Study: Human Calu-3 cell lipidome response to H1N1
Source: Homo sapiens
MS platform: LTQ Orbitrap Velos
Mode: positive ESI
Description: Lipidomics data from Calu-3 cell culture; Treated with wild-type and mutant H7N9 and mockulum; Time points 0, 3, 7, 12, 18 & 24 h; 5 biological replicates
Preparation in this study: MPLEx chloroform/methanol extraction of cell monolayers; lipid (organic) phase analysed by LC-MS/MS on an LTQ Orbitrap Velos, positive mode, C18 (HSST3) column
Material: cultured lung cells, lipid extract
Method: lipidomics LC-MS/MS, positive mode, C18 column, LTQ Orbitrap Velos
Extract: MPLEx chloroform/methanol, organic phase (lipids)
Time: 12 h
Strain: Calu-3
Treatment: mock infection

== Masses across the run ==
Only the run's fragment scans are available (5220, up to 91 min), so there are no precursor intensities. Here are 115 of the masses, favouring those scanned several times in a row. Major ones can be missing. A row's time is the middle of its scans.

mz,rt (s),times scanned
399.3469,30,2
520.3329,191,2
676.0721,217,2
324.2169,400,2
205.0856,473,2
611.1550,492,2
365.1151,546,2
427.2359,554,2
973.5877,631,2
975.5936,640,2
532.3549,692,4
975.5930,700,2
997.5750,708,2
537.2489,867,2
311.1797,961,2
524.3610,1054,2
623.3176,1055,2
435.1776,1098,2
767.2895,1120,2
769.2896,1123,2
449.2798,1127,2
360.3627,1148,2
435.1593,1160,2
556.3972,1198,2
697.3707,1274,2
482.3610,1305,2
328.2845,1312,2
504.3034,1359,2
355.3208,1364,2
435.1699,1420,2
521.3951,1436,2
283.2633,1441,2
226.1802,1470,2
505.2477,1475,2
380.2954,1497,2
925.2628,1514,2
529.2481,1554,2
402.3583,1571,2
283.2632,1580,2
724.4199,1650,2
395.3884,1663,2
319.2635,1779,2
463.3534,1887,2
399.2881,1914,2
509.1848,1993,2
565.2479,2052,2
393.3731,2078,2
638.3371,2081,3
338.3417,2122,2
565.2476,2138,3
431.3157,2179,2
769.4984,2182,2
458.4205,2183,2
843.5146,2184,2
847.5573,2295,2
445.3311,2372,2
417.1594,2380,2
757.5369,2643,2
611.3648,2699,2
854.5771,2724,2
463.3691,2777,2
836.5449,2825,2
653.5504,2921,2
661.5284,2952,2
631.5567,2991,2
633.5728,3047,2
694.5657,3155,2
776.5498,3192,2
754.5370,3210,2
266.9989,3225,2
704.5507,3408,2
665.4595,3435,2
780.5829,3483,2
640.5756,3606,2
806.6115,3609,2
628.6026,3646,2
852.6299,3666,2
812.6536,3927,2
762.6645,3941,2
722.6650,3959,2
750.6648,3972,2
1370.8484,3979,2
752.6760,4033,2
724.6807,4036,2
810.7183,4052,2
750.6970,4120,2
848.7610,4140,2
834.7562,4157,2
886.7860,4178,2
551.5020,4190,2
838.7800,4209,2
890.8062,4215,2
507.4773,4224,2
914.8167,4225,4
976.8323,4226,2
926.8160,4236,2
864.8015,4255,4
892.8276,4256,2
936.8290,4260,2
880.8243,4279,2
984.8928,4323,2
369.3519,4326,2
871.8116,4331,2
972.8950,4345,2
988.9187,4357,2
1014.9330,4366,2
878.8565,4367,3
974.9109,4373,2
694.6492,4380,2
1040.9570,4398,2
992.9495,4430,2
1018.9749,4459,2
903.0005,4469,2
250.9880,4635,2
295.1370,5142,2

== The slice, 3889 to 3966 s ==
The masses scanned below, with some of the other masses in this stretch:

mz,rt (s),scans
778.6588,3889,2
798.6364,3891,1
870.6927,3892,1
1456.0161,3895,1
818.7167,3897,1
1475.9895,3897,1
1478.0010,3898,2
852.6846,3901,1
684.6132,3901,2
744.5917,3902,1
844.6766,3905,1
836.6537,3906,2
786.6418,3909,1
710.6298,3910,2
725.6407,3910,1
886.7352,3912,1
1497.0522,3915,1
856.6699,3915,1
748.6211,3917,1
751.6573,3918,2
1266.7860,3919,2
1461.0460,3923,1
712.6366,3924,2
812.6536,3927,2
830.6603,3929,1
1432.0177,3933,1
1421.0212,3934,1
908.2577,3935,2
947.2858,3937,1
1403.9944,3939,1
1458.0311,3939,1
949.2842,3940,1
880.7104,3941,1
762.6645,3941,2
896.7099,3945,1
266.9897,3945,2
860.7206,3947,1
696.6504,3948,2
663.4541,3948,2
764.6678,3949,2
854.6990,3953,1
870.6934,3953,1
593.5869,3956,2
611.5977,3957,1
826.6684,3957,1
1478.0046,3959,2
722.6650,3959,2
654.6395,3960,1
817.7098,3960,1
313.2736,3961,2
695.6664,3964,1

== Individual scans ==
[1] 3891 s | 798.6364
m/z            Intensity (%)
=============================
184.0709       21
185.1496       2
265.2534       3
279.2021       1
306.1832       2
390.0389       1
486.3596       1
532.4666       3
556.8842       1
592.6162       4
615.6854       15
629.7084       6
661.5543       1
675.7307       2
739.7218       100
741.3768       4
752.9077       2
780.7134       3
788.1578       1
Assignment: Ion formula probably C46H89NO7P+. Much of the strong signal is not assigned to this ion.

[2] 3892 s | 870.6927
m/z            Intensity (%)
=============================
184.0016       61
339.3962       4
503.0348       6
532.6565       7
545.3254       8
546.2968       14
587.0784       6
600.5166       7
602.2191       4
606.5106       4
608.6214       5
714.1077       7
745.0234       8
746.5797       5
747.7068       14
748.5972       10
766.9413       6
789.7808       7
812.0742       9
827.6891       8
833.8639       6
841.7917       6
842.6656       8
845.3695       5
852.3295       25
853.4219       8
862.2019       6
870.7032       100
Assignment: Ion formula probably C50H97NO8P+. A better scan would help confirm this.

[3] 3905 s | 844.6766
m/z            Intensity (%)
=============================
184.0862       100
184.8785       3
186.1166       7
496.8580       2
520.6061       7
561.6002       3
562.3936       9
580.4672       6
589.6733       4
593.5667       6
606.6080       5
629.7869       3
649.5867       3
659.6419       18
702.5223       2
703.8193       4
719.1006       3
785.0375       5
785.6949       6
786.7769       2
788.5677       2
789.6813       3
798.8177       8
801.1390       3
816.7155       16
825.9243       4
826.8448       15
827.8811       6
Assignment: Ion formula probably C48H95NO8P+. A better scan would help confirm this. Confidence 0.72.
Peaks:
  580.4672 = C31H67NO6P+

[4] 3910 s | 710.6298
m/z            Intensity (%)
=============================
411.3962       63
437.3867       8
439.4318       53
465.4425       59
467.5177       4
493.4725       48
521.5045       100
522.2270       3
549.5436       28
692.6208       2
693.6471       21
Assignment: The ion is C43H84NO6+. A better scan would help confirm this.

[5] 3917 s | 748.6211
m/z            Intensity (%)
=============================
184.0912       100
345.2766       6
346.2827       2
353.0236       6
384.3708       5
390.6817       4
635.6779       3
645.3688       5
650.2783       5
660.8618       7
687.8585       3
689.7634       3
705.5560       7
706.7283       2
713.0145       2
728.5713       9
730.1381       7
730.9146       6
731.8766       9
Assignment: Ion formula probably C42H87NO7P+. A better scan would help confirm this.

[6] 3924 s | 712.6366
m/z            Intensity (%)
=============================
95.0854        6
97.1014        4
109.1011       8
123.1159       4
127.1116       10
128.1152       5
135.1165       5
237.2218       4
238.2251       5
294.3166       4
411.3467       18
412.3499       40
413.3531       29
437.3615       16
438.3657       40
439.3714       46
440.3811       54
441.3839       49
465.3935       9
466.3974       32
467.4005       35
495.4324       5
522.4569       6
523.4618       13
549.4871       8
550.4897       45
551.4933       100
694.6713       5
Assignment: Ion formula probably C43H84NO6+. The selected precursor is its M+2 isotope peak.

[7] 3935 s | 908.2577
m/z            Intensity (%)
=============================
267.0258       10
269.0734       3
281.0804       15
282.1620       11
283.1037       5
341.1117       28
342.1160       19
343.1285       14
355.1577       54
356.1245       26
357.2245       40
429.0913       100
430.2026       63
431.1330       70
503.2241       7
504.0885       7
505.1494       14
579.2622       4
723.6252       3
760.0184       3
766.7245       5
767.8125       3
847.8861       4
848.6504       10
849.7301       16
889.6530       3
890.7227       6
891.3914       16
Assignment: Reads as siloxane background ion. A better scan would help confirm this. Confidence 0.93.

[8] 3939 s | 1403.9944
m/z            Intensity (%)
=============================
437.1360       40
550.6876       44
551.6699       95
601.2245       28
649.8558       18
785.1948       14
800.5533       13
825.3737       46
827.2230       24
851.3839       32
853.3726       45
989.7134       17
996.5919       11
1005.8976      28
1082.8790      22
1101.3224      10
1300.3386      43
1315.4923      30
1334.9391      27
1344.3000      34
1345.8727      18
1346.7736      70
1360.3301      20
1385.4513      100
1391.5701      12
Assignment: Ion formula probably C75H146NaO17P2+. Much of the strong signal is not assigned to this ion.

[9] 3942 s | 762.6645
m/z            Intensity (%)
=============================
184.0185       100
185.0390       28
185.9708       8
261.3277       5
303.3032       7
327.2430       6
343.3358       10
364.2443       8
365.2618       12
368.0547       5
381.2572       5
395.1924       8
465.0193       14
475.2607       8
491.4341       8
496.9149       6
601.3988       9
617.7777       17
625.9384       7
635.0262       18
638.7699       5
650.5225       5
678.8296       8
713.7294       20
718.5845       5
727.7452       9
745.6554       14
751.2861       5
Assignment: The ion is C47H88NO6+. A better scan would help confirm this.

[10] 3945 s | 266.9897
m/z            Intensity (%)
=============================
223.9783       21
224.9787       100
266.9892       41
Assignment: Reads as inorganic or metal-containing ion. Confidence 0.80.

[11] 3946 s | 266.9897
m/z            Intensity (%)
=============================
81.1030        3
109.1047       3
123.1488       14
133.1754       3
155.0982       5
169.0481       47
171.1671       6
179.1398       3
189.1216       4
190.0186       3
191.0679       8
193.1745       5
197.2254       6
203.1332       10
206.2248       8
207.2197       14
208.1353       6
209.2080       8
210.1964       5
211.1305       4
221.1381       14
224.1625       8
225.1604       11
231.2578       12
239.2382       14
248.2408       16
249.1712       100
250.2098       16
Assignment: Reads as inorganic or metal-containing ion. A better scan would help confirm this. Confidence 0.78.

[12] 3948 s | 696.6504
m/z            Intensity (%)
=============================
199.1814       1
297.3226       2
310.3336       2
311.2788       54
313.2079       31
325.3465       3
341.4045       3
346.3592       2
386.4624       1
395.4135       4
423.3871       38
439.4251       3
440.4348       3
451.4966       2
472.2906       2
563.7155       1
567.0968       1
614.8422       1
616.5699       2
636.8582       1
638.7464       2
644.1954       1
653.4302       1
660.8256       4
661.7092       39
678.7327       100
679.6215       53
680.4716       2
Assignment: Ion formula probably C43H86NO5+.

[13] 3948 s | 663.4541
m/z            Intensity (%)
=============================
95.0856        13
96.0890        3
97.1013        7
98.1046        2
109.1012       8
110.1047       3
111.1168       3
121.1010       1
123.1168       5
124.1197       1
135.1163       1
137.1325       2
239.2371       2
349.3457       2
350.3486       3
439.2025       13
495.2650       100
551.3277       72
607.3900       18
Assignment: [M+H]+ of C42H63O4P, probably Tris(2,4-di-tert-butylphenyl)phosphate, CC(C)(C)c1ccc(OP(=O)(Oc2ccc(C(C)(C)C)cc2C(C)(C)C)Oc2ccc(C(C)(C)C)cc2C(C)(C)C)c(C(C)(C)C)c1. Confidence 0.78. Class: Organic phosphoric acids and derivatives.
Structure candidates for C42H63O4P [M+H]+, most likely first:
  Tris(2,4-di-tert-butylphenyl)phosphate, CC(C)(C)c1ccc(OP(=O)(Oc2ccc(C(C)(C)C)cc2C(C)(C)C)Oc2ccc(C(C)(C)C)cc2C(C)(C)C)c(C(C)(C)C)c1: 0.78
  tris(3,5-ditert-butylphenyl) phosphate, CC(C)(C)c1cc(OP(=O)(Oc2cc(C(C)(C)C)cc(C(C)(C)C)c2)Oc2cc(C(C)(C)C)cc(C(C)(C)C)c2)cc(C(C)(C)C)c1: 0.04
  other: 0.18
Peaks:
  95.0856 = C7H11+
  97.1013 = C7H13+
  109.1012 = C8H13+
  123.1168 = C9H15+
  439.2025 = C26H32O4P+
  495.2650 = C30H40O4P+
  551.3277 = C34H48O4P+
  607.3900 = C38H56O4P+ loss of C4H8

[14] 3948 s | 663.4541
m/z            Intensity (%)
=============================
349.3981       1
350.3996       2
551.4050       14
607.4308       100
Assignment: The ion is C42H64O4P+. A better scan would help confirm this.

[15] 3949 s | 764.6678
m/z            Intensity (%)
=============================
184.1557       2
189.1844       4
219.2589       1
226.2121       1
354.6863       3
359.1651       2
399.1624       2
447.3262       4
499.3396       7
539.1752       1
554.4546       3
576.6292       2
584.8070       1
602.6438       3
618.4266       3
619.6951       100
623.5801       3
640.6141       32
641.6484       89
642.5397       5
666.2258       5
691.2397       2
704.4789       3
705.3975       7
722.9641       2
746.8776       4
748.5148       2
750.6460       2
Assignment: Ion formula probably C47H88NO6+. The selected precursor is its M+2 isotope peak. Confidence 0.78.

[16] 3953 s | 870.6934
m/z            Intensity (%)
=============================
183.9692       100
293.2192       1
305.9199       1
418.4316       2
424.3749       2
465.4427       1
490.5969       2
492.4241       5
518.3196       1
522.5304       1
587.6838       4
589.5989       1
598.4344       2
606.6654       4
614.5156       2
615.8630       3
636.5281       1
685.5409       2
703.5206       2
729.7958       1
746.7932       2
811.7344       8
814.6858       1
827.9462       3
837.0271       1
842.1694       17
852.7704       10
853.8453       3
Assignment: Ion formula probably C50H97NO8P+. A better scan would help confirm this. Much of the strong signal is not assigned to this ion.

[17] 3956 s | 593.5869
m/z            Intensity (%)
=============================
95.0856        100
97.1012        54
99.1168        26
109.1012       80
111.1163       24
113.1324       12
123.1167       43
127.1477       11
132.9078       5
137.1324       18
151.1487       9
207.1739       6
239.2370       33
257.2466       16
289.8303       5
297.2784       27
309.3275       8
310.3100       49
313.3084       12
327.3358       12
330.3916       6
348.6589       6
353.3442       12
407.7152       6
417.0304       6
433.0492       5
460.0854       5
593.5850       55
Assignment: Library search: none. Tentative formulas, best first: C39H77O3+, score 0.76. If right, neutral C39H76O3, [M+H]+. Under C39H77O3+: fragment formulas: 313.3084 C20H41O2+, 297.2784 C19H37O2+, 257.2466 C16H33O2+, 239.2370 C16H31O+, 207.1739 C14H23O+, 151.1487 C11H19+, 137.1324 C10H17+, 127.1477 C9H19+, 123.1167 C9H15+, 113.1324 C8H17+, 111.1163 C8H15+, 109.1012 C8H13+, 99.1168 C7H15+, 97.1012 C7H13+, 95.0856 C7H11+.

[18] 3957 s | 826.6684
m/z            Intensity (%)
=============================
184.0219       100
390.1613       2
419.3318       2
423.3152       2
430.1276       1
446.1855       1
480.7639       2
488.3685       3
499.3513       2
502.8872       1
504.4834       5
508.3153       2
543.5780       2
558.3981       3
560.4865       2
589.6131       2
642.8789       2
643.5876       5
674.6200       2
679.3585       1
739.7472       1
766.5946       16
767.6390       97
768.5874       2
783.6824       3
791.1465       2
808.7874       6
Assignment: Ion formula probably C48H93NO7P+. Much of the strong signal is not assigned to this ion.

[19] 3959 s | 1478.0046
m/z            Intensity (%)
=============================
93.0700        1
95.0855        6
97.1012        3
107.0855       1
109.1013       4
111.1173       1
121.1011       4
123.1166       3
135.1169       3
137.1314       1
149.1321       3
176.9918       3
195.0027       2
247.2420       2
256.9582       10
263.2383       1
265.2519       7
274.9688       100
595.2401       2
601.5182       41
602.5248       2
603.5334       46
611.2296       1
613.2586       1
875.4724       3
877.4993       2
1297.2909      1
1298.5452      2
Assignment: A weak lead: CL 72:5, C81H148O17P2, [M+Na]+. Confidence 0.58.
Peaks:
  95.0855 = C7H11+
  121.1011 = C9H13+
  256.9582 = C3H8NaO8P2+
  265.2519 = C18H33O+
  274.9688 = C3H10NaO9P2+

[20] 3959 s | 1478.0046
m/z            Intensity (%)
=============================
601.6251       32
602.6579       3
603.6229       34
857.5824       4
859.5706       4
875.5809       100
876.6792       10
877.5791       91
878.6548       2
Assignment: Ion formula probably C81H148NaO17P2+. A better scan would help confirm this. Much of the strong signal is not assigned to this ion.

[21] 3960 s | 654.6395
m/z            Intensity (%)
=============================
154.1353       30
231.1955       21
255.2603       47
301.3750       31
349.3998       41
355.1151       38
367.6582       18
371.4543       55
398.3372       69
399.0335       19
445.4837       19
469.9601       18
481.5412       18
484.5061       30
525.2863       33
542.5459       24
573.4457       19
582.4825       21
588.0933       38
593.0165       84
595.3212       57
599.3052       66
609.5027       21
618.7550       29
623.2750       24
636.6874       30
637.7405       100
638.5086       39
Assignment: Ion formula probably C41H84NO4+.

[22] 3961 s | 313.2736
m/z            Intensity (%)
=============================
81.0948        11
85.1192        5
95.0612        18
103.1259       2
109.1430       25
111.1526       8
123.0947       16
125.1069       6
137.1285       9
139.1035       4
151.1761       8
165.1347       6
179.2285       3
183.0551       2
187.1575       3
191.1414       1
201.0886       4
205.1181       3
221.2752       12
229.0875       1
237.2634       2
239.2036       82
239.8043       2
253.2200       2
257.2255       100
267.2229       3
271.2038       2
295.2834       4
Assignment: Ion formula probably C19H37O3+.

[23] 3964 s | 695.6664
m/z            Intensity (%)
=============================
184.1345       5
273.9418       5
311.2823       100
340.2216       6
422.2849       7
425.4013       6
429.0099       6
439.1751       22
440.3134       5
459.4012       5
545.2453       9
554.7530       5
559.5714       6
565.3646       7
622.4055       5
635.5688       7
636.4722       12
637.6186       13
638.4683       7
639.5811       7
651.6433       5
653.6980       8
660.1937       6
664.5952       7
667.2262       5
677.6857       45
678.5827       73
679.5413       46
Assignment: Ion formula probably C43H87N2O4+. Another ion of the same compound would help confirm this.

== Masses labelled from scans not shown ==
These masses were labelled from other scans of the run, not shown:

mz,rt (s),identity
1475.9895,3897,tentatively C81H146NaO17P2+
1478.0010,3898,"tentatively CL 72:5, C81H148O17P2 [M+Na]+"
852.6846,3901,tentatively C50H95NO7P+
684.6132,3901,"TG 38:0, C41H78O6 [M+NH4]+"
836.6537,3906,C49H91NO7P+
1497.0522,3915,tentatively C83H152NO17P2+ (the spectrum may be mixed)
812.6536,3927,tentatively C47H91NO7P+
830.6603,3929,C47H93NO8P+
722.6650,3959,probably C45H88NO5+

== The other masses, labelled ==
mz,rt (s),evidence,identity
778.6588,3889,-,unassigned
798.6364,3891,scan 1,tentatively C46H89NO7P+ (the spectrum may be mixed)
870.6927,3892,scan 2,tentatively C50H97NO8P+
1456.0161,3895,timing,probably [M+H]+ of the molecule that gives 1478.0010 (tentatively CL 72:5)
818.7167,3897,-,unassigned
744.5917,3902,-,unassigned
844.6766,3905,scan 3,tentatively C48H95NO8P+
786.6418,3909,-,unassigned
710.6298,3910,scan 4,probably C43H84NO6+
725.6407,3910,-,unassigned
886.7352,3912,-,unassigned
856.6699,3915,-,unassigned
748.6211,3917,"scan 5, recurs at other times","tentatively C42H87NO7P+ (perhaps background, or a peak's tail)"
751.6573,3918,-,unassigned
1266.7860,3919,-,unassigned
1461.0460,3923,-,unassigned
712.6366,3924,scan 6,perhaps an isotope peak of C43H84NO6+
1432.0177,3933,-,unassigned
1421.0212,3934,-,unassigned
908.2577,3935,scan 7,probably a siloxane background ion
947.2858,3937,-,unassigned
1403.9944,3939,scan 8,tentatively C75H146NaO17P2+ (the spectrum may be mixed)
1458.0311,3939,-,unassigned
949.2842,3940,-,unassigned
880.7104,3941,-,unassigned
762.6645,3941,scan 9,probably C47H88NO6+
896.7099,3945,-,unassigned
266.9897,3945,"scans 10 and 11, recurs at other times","probably an inorganic or metal-containing ion (perhaps background, or a peak's tail)"
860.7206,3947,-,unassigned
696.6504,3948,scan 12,tentatively C43H86NO5+
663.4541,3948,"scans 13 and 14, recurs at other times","likely Tris(2,4-di-tert-butylphenyl)phosphate, C42H63O4P [M+H]+, usually a lab contaminant (perhaps background, or a peak's tail)"
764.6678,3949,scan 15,perhaps an isotope peak of C47H88NO6+
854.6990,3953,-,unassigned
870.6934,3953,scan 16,tentatively C50H97NO8P+ (the spectrum may be mixed)
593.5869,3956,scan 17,unassigned
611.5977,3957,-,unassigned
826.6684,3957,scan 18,tentatively C48H93NO7P+ (the spectrum may be mixed)
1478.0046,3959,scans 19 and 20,"tentatively CL 72:5, C81H148O17P2 [M+Na]+"
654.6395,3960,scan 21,tentatively C41H84NO4+
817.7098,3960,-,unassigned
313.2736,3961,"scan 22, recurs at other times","tentatively C19H37O3+ (perhaps background, or a peak's tail)"
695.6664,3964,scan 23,tentatively C43H87N2O4+

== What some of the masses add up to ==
- At 3898 s, 2 masses probably come from one molecule, tentatively CL 72:5 (C81H148O17P2): 1478.0010 [M+Na]+ and 1456.0161 [M+H]+.